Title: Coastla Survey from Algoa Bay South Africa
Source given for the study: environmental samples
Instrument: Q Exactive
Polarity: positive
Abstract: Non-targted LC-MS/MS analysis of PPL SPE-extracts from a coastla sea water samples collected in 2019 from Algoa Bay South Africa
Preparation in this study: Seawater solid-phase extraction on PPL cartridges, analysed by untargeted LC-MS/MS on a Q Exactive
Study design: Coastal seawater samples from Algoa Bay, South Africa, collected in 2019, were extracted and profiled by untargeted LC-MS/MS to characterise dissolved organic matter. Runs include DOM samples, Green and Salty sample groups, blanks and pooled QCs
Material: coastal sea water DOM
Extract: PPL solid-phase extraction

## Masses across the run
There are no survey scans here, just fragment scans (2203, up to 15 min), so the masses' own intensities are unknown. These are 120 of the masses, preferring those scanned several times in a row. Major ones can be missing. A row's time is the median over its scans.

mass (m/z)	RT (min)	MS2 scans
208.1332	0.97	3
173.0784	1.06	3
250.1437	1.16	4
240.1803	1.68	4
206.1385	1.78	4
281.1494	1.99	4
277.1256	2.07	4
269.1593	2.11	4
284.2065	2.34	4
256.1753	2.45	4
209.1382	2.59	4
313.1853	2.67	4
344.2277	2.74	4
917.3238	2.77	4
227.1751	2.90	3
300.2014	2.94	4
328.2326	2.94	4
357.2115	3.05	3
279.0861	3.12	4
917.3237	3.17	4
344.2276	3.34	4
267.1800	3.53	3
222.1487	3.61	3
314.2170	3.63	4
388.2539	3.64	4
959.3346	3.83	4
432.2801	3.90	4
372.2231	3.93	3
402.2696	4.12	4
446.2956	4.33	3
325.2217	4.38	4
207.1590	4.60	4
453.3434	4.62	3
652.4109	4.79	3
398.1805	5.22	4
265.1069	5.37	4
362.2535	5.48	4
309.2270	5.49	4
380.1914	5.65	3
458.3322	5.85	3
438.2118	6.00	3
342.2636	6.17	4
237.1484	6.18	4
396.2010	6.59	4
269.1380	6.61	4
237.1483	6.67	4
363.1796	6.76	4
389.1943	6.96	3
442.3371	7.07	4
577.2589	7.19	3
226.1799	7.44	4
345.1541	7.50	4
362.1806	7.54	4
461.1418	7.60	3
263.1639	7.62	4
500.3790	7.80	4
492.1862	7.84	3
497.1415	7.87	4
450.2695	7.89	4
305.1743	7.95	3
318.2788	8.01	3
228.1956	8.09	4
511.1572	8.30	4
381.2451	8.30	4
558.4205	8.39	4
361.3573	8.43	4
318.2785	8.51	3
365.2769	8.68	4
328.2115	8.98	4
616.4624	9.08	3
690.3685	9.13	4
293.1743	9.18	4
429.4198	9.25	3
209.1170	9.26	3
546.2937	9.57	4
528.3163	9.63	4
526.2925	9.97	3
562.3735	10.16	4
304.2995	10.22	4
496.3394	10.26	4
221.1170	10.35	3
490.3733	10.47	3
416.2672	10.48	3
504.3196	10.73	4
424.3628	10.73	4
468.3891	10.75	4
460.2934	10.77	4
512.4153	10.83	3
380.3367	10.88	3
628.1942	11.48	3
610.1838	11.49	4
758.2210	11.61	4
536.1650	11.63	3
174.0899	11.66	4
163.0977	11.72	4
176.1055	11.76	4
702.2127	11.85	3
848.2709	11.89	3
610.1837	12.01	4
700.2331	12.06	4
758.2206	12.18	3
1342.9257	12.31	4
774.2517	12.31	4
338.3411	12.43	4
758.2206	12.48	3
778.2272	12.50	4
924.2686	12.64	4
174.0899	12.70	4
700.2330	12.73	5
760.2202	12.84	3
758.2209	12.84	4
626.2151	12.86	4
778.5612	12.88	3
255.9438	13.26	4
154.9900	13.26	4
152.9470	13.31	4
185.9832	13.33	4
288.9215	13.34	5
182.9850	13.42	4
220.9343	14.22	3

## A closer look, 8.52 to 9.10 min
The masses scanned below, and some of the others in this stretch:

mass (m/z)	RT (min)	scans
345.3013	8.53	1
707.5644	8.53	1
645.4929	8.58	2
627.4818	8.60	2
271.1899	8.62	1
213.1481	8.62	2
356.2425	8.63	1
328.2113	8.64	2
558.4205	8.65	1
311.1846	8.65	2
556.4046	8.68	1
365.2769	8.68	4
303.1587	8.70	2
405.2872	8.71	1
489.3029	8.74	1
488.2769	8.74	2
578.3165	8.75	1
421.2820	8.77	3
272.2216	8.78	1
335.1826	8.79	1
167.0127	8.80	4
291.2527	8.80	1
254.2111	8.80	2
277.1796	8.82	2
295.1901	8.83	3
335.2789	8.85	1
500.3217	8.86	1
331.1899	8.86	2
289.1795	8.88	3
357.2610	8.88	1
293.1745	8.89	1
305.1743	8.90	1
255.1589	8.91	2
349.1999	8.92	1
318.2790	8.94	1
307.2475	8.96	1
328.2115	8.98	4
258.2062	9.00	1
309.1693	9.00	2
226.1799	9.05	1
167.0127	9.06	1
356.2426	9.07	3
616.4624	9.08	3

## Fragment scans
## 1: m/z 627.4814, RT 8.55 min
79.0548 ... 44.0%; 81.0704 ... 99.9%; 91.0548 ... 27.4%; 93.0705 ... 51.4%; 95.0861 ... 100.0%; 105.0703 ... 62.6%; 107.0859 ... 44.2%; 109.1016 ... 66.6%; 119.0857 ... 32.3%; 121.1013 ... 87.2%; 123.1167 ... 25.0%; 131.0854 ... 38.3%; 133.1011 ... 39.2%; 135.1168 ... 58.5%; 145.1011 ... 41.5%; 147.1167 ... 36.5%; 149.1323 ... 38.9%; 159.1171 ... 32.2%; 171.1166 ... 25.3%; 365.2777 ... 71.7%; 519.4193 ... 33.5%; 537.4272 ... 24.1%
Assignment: Ion C36H67O8+, likely [M+H]+ of C36H66O8; structure open. Confidence 0.83.
Annotated peaks: 171.1166 C13H15+; 159.1171 C12H15+; 149.1323 C11H17+; 147.1167 C11H15+; 145.1011 C11H13+; 135.1168 C10H15+; 133.1011 C10H13+; 131.0854 C10H11+; 123.1167 C9H15+; 121.1013 C9H13+; 119.0857 C9H11+; 109.1016 C8H13+; 107.0859 C8H11+; 105.0703 C8H9+; 95.0861 C7H11+; 93.0705 C7H9+; 91.0548 C7H7+; 81.0704 C6H9+; 79.0548 C6H7+

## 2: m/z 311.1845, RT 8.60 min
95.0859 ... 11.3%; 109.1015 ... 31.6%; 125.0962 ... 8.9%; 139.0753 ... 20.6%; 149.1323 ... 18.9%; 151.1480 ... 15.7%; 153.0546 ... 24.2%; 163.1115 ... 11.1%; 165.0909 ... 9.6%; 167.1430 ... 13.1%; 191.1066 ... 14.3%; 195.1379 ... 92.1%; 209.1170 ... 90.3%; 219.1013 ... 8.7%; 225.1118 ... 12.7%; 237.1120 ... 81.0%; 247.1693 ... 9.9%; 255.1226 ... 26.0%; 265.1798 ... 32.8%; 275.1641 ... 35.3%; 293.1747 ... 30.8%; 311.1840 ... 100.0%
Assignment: Losses from the precursor: H2O to 293.1747, 2 H2O to 275.1641, CH2O2 to 265.1798, C4H8 to 255.1226. Fragments with one fitting formula: 167.1430 C11H19O+, 153.0546 C8H9O3+, 149.1323 C11H17+, 125.0962 C8H13O+, 109.1015 C8H13+, 95.0859 C7H11+. No confident formula. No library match.

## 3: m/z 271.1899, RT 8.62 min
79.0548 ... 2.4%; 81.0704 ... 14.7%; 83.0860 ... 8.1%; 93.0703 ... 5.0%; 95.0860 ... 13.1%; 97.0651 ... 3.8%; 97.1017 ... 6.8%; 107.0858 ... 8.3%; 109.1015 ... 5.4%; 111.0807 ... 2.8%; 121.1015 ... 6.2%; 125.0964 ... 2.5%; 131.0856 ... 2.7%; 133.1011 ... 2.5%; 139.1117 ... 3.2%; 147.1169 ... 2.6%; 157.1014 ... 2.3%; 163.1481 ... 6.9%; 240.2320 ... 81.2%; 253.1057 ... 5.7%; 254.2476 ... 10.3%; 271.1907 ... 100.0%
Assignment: Ion C15H27O4+, likely [M+H]+ of C15H26O4; structure open.

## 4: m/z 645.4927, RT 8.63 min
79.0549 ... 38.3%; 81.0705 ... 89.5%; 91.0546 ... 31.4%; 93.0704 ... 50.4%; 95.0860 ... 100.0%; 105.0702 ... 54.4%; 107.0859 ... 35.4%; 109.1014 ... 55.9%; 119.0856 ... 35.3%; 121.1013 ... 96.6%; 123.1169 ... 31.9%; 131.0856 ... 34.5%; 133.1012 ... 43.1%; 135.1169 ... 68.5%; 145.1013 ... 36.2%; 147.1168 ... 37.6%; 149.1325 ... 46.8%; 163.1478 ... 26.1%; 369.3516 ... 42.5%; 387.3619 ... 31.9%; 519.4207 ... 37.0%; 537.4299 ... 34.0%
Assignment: Ion formula probably C36H69O9+. Another ion of the same compound would help confirm this. Confidence 0.76.
Annotated peaks: 163.1478 C12H19+; 149.1325 C11H17+; 147.1168 C11H15+; 145.1013 C11H13+; 135.1169 C10H15+; 133.1012 C10H13+; 131.0856 C10H11+; 123.1169 C9H15+; 121.1013 C9H13+; 119.0856 C9H11+; 109.1014 C8H13+; 107.0859 C8H11+; 105.0702 C8H9+; 95.0860 C7H11+; 93.0704 C7H9+; 91.0546 C7H7+; 81.0705 C6H9+; 79.0549 C6H7+

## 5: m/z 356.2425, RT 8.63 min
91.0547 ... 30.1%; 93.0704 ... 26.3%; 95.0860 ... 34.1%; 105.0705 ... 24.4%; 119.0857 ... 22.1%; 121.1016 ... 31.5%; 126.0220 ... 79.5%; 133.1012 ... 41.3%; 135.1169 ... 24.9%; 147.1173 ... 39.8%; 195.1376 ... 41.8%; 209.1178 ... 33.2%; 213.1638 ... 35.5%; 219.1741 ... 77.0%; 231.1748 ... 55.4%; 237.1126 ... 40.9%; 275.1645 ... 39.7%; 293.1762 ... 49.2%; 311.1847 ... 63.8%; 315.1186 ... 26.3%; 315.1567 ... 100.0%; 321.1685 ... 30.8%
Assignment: Ion C19H34NO5+, likely [M+NH4]+ of C19H30O5; structure open. A better scan would help confirm this. Confidence 0.81.
Annotated peaks: 293.1762 C17H25O4+; 275.1645 C17H23O3+; 231.1748 C16H23O+; 219.1741 C15H23O+; 213.1638 C16H21+; 209.1178 C12H17O3+; 195.1376 C12H19O2+; 147.1173 C11H15+; 135.1169 C10H15+; 133.1012 C10H13+; 121.1016 C9H13+; 119.0857 C9H11+; 105.0705 C8H9+; 95.0860 C7H11+; 93.0704 C7H9+; 91.0547 C7H7+

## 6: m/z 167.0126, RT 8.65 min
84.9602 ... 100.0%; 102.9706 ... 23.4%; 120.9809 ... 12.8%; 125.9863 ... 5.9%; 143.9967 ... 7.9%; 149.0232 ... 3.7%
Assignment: Likely calcium adduct ion: CaC5H7N2O2+. Confidence 0.89.

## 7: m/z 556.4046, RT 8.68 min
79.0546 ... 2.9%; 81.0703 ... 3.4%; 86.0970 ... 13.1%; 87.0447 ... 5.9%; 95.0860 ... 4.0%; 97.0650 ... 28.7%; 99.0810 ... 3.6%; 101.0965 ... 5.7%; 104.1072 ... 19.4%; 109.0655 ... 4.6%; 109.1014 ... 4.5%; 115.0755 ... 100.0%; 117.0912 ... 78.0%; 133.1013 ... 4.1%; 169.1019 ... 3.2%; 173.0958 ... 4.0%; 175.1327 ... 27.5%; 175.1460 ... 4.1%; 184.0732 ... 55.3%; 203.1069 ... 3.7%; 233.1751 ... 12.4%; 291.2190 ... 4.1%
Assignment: Fragments with one fitting formula: 117.0912 C6H13O2+, 115.0755 C6H11O2+, 104.1072 C5H14NO+, 101.0965 C6H13O+, 97.0650 C6H9O+, 87.0447 C4H7O2+, 86.0970 C5H12N+. Possible markers: 104.1072 (choline). No confident formula. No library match.

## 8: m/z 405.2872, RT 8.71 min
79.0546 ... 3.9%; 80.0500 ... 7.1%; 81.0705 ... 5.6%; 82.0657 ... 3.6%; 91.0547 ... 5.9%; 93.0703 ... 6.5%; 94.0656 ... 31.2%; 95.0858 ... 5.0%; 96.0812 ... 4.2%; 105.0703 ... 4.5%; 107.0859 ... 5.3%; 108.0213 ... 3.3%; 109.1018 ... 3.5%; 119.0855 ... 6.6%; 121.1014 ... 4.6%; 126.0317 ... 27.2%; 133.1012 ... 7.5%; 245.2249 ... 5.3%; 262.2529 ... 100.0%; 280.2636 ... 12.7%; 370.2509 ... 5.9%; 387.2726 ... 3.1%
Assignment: Ion formula probably C20H42N2O4P+. Confidence 0.54.
Annotated peaks: 370.2509 C20H37NO3P+ loss of H2O + NH3; 280.2636 C18H34NO+; 262.2529 C18H32N+; 133.1012 C10H13+; 126.0317 C2H9NO3P+; 121.1014 C9H13+; 119.0855 C9H11+; 107.0859 C8H11+; 105.0703 C8H9+; 96.0812 C6H10N+; 95.0858 C7H11+; 94.0656 C6H8N+; 93.0703 C7H9+; 91.0547 C7H7+; 81.0705 C6H9+; 80.0500 C5H6N+
Candidates for C20H41N2O4P [M+H]+, with the chance of each: 13% CCCCCCCCCC=CCCC=CC(O)C(N)COP(=O)(O)CCN (in silico); 87% something else

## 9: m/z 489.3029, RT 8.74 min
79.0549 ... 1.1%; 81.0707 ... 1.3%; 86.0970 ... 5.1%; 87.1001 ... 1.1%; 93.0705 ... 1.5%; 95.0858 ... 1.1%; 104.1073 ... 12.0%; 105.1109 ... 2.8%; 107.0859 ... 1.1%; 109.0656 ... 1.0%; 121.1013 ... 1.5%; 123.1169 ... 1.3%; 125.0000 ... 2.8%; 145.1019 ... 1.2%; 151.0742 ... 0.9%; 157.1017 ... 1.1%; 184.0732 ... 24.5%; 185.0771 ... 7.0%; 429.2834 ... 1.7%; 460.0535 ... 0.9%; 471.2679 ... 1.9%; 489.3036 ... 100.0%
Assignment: Fragments with one fitting formula: 123.1169 C9H15+, 121.1013 C9H13+, 104.1073 C5H14NO+, 93.0705 C7H9+, 86.0970 C5H12N+. Possible markers: 104.1073 (choline). No confident formula. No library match.

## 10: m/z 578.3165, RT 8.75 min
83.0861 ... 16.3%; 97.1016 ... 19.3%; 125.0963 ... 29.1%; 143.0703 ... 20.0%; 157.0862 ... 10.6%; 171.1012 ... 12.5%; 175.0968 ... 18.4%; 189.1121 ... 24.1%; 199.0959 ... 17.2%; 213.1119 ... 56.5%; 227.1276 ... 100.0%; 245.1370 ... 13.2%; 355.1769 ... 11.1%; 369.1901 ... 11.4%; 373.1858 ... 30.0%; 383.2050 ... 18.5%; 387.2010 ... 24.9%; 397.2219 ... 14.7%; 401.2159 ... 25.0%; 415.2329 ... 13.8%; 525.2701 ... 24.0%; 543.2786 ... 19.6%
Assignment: Ion formula probably C27H48NO12+.
Annotated peaks: 525.2701 C27H41O10+ loss of 2 H2O + NH3; 415.2329 C21H35O8+; 397.2219 C21H33O7+; 387.2010 C19H31O8+; 373.1858 C18H29O8+; 355.1769 C18H27O7+; 227.1276 C12H19O4+; 213.1119 C11H17O4+; 189.1121 C9H17O4+; 175.0968 C8H15O4+; 171.1012 C9H15O3+; 157.0862 C8H13O3+; 143.0703 C7H11O3+; 125.0963 C8H13O+; 97.1016 C7H13+; 83.0861 C6H11+

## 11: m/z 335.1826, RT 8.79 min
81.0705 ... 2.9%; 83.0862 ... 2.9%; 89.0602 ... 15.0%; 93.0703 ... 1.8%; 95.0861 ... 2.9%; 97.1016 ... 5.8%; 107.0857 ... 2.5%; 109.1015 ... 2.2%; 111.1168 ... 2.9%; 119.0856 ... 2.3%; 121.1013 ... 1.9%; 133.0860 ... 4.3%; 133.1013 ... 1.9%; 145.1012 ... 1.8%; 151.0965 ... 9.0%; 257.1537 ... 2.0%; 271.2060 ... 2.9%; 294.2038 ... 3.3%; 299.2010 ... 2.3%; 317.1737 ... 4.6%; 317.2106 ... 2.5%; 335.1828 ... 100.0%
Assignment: Ion formula probably C17H28NaO5+. Another ion of the same compound would help confirm this. Confidence 0.86.
Annotated peaks: 335.1828 precursor; 317.1737 C17H26NaO4+ loss of H2O; 257.1537 C17H21O2+; 151.0965 C6H15O4+; 145.1012 C11H13+; 133.1013 C10H13+; 121.1013 C9H13+; 119.0856 C9H11+; 111.1168 C8H15+; 109.1015 C8H13+; 107.0857 C8H11+; 97.1016 C7H13+; 95.0861 C7H11+; 93.0703 C7H9+; 83.0862 C6H11+; 81.0705 C6H9+

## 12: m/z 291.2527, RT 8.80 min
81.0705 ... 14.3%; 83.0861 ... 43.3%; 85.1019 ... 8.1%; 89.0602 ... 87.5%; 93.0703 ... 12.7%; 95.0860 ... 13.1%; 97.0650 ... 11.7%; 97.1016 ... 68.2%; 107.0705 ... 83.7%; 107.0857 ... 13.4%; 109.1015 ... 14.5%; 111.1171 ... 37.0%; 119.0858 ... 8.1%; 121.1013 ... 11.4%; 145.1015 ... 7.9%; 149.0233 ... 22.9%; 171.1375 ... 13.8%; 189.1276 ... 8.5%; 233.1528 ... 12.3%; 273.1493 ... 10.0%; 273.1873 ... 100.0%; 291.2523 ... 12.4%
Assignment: Ion C16H35O4+, likely [M+H]+ of C16H34O4; structure open. Confidence 0.97.
Annotated peaks: 291.2523 precursor; 121.1013 C9H13+; 119.0858 C9H11+; 111.1171 C8H15+; 109.1015 C8H13+; 107.0857 C8H11+; 107.0705 C4H11O3+; 97.1016 C7H13+; 97.0650 C6H9O+; 95.0860 C7H11+; 93.0703 C7H9+; 85.1019 C6H13+; 83.0861 C6H11+; 81.0705 C6H9+

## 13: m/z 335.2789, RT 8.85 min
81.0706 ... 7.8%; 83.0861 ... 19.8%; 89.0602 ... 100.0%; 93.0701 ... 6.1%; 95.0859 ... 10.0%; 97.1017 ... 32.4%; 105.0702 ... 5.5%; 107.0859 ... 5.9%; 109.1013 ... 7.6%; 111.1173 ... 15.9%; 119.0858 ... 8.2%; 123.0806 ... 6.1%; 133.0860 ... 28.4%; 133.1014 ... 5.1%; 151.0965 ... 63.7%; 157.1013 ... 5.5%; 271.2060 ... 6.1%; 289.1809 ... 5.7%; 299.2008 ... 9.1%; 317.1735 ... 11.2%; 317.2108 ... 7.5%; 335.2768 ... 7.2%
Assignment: Ion C18H39O5+, likely [M+H]+ of C18H38O5; structure open. Confidence 0.98.
Annotated peaks: 335.2768 precursor; 151.0965 C6H15O4+; 133.1014 C10H13+; 123.0806 C8H11O+; 119.0858 C9H11+; 111.1173 C8H15+; 109.1013 C8H13+; 107.0859 C8H11+; 105.0702 C8H9+; 97.1017 C7H13+; 95.0859 C7H11+; 93.0701 C7H9+; 83.0861 C6H11+; 81.0706 C6H9+
Candidates for C18H38O5 [M+H]+, with the chance of each: 10% 12-[2-[2-(2-hydroxyethoxy)ethoxy]ethoxy]dodecan-1-ol, OCCCCCCCCCCCCOCCOCCOCCO; 8% 1-[2-[2-(2-hydroxyethoxy)ethoxy]ethoxy]dodecan-2-ol, CCCCCCCCCCC(O)COCCOCCOCCO; 82% something else

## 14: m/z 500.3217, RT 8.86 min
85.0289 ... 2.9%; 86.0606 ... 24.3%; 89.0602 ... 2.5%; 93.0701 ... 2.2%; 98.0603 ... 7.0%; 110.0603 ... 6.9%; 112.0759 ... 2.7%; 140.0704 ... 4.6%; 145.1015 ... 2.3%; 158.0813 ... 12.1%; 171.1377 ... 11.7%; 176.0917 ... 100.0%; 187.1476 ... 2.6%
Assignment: Tentative formulas, best first: C26H46NO8+ 0.70. If C26H46NO8+: fragments: 176.0917 C7H14NO4+, 171.1377 C10H19O2+, 158.0813 C7H12NO3+, 140.0704 C7H10NO2+, 110.0603 C6H8NO+, 98.0603 C5H8NO+, 86.0606 C4H8NO+. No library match.

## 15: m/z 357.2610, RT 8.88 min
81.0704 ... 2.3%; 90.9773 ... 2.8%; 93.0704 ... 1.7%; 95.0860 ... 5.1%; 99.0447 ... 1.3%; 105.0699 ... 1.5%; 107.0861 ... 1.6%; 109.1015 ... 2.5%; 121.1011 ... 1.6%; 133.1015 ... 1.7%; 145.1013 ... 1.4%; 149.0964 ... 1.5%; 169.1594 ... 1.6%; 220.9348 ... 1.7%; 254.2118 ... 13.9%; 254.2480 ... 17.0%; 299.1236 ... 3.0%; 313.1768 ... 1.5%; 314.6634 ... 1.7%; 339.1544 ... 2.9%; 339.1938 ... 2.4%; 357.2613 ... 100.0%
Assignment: Appears at about the same time as scan 13, and the two masses fit one molecule, C18H38O5, as [M+H]+ there and [M+Na]+ here. So this ion is probably C18H38NaO5+.

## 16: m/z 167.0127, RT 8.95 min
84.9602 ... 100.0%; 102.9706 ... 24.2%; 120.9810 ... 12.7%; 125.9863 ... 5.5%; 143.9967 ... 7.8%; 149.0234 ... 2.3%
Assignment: Reads as inorganic or metal-containing ion. Confidence 0.80.

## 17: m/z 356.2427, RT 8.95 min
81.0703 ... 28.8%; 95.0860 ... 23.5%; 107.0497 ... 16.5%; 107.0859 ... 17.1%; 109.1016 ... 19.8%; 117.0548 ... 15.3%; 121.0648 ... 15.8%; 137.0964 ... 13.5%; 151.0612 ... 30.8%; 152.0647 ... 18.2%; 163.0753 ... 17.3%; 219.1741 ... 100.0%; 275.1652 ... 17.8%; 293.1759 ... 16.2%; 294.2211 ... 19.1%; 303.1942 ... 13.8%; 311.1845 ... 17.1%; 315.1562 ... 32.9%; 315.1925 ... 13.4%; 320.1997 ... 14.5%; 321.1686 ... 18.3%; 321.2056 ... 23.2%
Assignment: Ion C19H34NO5+, likely [M+NH4]+ of C19H30O5; structure open. Confidence 0.82.
Annotated peaks: 320.1997 C19H28O4+•; 293.1759 C17H25O4+; 275.1652 C17H23O3+; 219.1741 C15H23O+; 163.0753 C10H11O2+; 151.0612 C5H11O5+; 137.0964 C9H13O+; 121.0648 C8H9O+; 117.0548 C5H9O3+; 109.1016 C8H13+; 107.0859 C8H11+; 107.0497 C7H7O+; 95.0860 C7H11+; 81.0703 C6H9+
Candidates for C19H30O5 [M+NH4]+, with the chance of each: 6% CC(=O)OC(CO)COC(=O)C1C(C)CCC2(C)C=CCCC12C; 5% CC(=O)OCC(O)COC(=O)C1C(C)CCC2(C)C=CCCC12C; 89% something else

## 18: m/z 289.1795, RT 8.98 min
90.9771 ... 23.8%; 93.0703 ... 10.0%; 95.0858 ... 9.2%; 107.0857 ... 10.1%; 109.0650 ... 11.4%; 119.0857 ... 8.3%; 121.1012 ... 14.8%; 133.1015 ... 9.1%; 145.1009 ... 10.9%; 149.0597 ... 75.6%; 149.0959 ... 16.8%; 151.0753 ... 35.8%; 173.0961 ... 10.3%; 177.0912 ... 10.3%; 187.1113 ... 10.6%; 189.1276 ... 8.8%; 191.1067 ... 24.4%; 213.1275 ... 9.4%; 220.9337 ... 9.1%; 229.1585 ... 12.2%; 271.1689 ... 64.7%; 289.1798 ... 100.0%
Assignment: Ion C18H25O3+, likely [M+H]+ of C18H24O3; structure open. Confidence 0.87.
Annotated peaks: 289.1798 precursor; 271.1689 C18H23O2+ loss of H2O; 229.1585 C16H21O+ loss of C2H4O2; 213.1275 C15H17O+ loss of C3H8O2; 191.1067 C12H15O2+ loss of C6H10O; 189.1276 C13H17O+; 187.1113 C13H15O+; 177.0912 C11H13O2+; 173.0961 C12H13O+; 151.0753 C9H11O2+; 149.0959 C10H13O+; 149.0597 C9H9O2+; 145.1009 C11H13+; 133.1015 C10H13+; 121.1012 C9H13+; 119.0857 C9H11+; 109.0650 C7H9O+; 107.0857 C8H11+; 95.0858 C7H11+; 93.0703 C7H9+

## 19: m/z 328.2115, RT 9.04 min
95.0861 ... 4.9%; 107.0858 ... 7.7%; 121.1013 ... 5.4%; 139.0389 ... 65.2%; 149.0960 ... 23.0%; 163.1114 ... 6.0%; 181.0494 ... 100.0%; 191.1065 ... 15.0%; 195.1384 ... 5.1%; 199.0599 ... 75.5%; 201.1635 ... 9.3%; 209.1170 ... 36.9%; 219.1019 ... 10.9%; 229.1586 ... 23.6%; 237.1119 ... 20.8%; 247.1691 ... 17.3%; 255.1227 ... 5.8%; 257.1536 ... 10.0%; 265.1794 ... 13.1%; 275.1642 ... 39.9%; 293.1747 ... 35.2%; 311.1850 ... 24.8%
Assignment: Ion C17H30NO5+, likely [M+NH4]+ of C17H26O5; structure open. Confidence 0.83.
Annotated peaks: 293.1747 C17H25O4+ loss of H2O + NH3; 275.1642 C17H23O3+ loss of 2 H2O + NH3; 257.1536 C17H21O2+; 255.1227 C13H19O5+ loss of C4H11N; 247.1691 C16H23O2+; 229.1586 C16H21O+; 209.1170 C12H17O3+; 201.1635 C15H21+; 199.0599 C9H11O5+; 195.1384 C12H19O2+; 163.1114 C11H15O+; 149.0960 C10H13O+; 139.0389 C7H7O3+; 121.1013 C9H13+; 107.0858 C8H11+; 95.0861 C7H11+

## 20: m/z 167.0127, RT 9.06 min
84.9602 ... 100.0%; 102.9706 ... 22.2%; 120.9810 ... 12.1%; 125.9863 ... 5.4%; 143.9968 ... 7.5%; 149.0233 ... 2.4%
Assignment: Reads as inorganic or metal-containing ion. Confidence 0.80.

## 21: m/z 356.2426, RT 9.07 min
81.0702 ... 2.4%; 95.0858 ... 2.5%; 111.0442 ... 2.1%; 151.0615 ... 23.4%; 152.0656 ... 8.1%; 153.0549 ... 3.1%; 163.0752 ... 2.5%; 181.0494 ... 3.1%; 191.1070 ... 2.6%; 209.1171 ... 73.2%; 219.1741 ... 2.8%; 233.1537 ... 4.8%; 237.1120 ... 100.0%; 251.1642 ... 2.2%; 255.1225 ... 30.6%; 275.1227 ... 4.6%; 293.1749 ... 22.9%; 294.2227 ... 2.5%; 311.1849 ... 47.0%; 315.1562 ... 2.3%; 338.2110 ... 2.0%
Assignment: Ion C19H34NO5+, likely [M+NH4]+ of C19H30O5; structure open.

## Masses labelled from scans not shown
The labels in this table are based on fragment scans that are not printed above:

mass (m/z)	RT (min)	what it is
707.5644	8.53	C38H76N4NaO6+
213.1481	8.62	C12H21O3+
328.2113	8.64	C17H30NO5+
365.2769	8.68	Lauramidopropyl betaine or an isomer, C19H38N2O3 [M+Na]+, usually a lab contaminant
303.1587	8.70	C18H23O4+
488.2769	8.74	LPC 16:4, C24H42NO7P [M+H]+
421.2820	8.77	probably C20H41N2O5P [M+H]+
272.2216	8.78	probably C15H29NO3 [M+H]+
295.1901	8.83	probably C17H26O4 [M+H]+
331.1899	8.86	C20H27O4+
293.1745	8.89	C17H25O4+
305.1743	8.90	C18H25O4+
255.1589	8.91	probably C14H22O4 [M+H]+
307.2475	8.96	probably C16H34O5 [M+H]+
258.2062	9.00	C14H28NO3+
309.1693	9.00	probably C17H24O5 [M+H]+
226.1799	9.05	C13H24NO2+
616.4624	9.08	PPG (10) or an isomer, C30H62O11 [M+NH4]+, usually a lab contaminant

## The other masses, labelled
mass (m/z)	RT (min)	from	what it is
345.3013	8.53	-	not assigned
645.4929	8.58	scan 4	tentatively C36H69O9+
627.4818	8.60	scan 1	probably C36H66O8 [M+H]+
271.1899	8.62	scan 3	probably C15H26O4 [M+H]+
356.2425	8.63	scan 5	probably C19H30O5 [M+NH4]+
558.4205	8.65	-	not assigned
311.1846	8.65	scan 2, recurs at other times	not assigned (perhaps background, or a peak's tail)
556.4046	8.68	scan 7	not assigned
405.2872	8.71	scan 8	tentatively C20H42N2O4P+
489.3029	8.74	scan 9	not assigned
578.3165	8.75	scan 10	tentatively C27H48NO12+
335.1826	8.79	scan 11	tentatively C17H28NaO5+
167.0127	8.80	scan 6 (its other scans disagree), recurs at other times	probably a calcium adduct ion (perhaps background, or a peak's tail)
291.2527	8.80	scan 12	probably C16H34O4 [M+H]+
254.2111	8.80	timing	probably [M+H-H2O]+ of the molecule that gives 272.2216 (C15H29NO3)
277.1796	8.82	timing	probably [M+H-H2O]+ of the molecule that gives 295.1901 (C17H26O4)
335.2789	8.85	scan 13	probably C18H38O5 [M+H]+
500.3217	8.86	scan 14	not assigned
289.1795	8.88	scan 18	probably C18H24O3 [M+H]+
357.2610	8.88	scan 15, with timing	probably [M+Na]+ of the molecule that gives 335.2789 (C18H38O5)
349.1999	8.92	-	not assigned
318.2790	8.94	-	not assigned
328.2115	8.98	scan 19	probably C17H26O5 [M+NH4]+
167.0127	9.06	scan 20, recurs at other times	probably an inorganic or metal-containing ion (perhaps background, or a peak's tail)
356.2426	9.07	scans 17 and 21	probably C19H30O5 [M+NH4]+

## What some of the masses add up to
- At 8.78 min, 2 masses probably come from one molecule, C15H29NO3: 272.2216 [M+H]+ and 254.2111 [M+H-H2O]+.
- At 8.83 min, 2 masses probably come from one molecule, C17H26O4: 295.1901 [M+H]+ and 277.1796 [M+H-H2O]+.
- At 8.85 min, 2 masses probably come from one molecule, C18H38O5: 335.2789 [M+H]+ and 357.2610 [M+Na]+.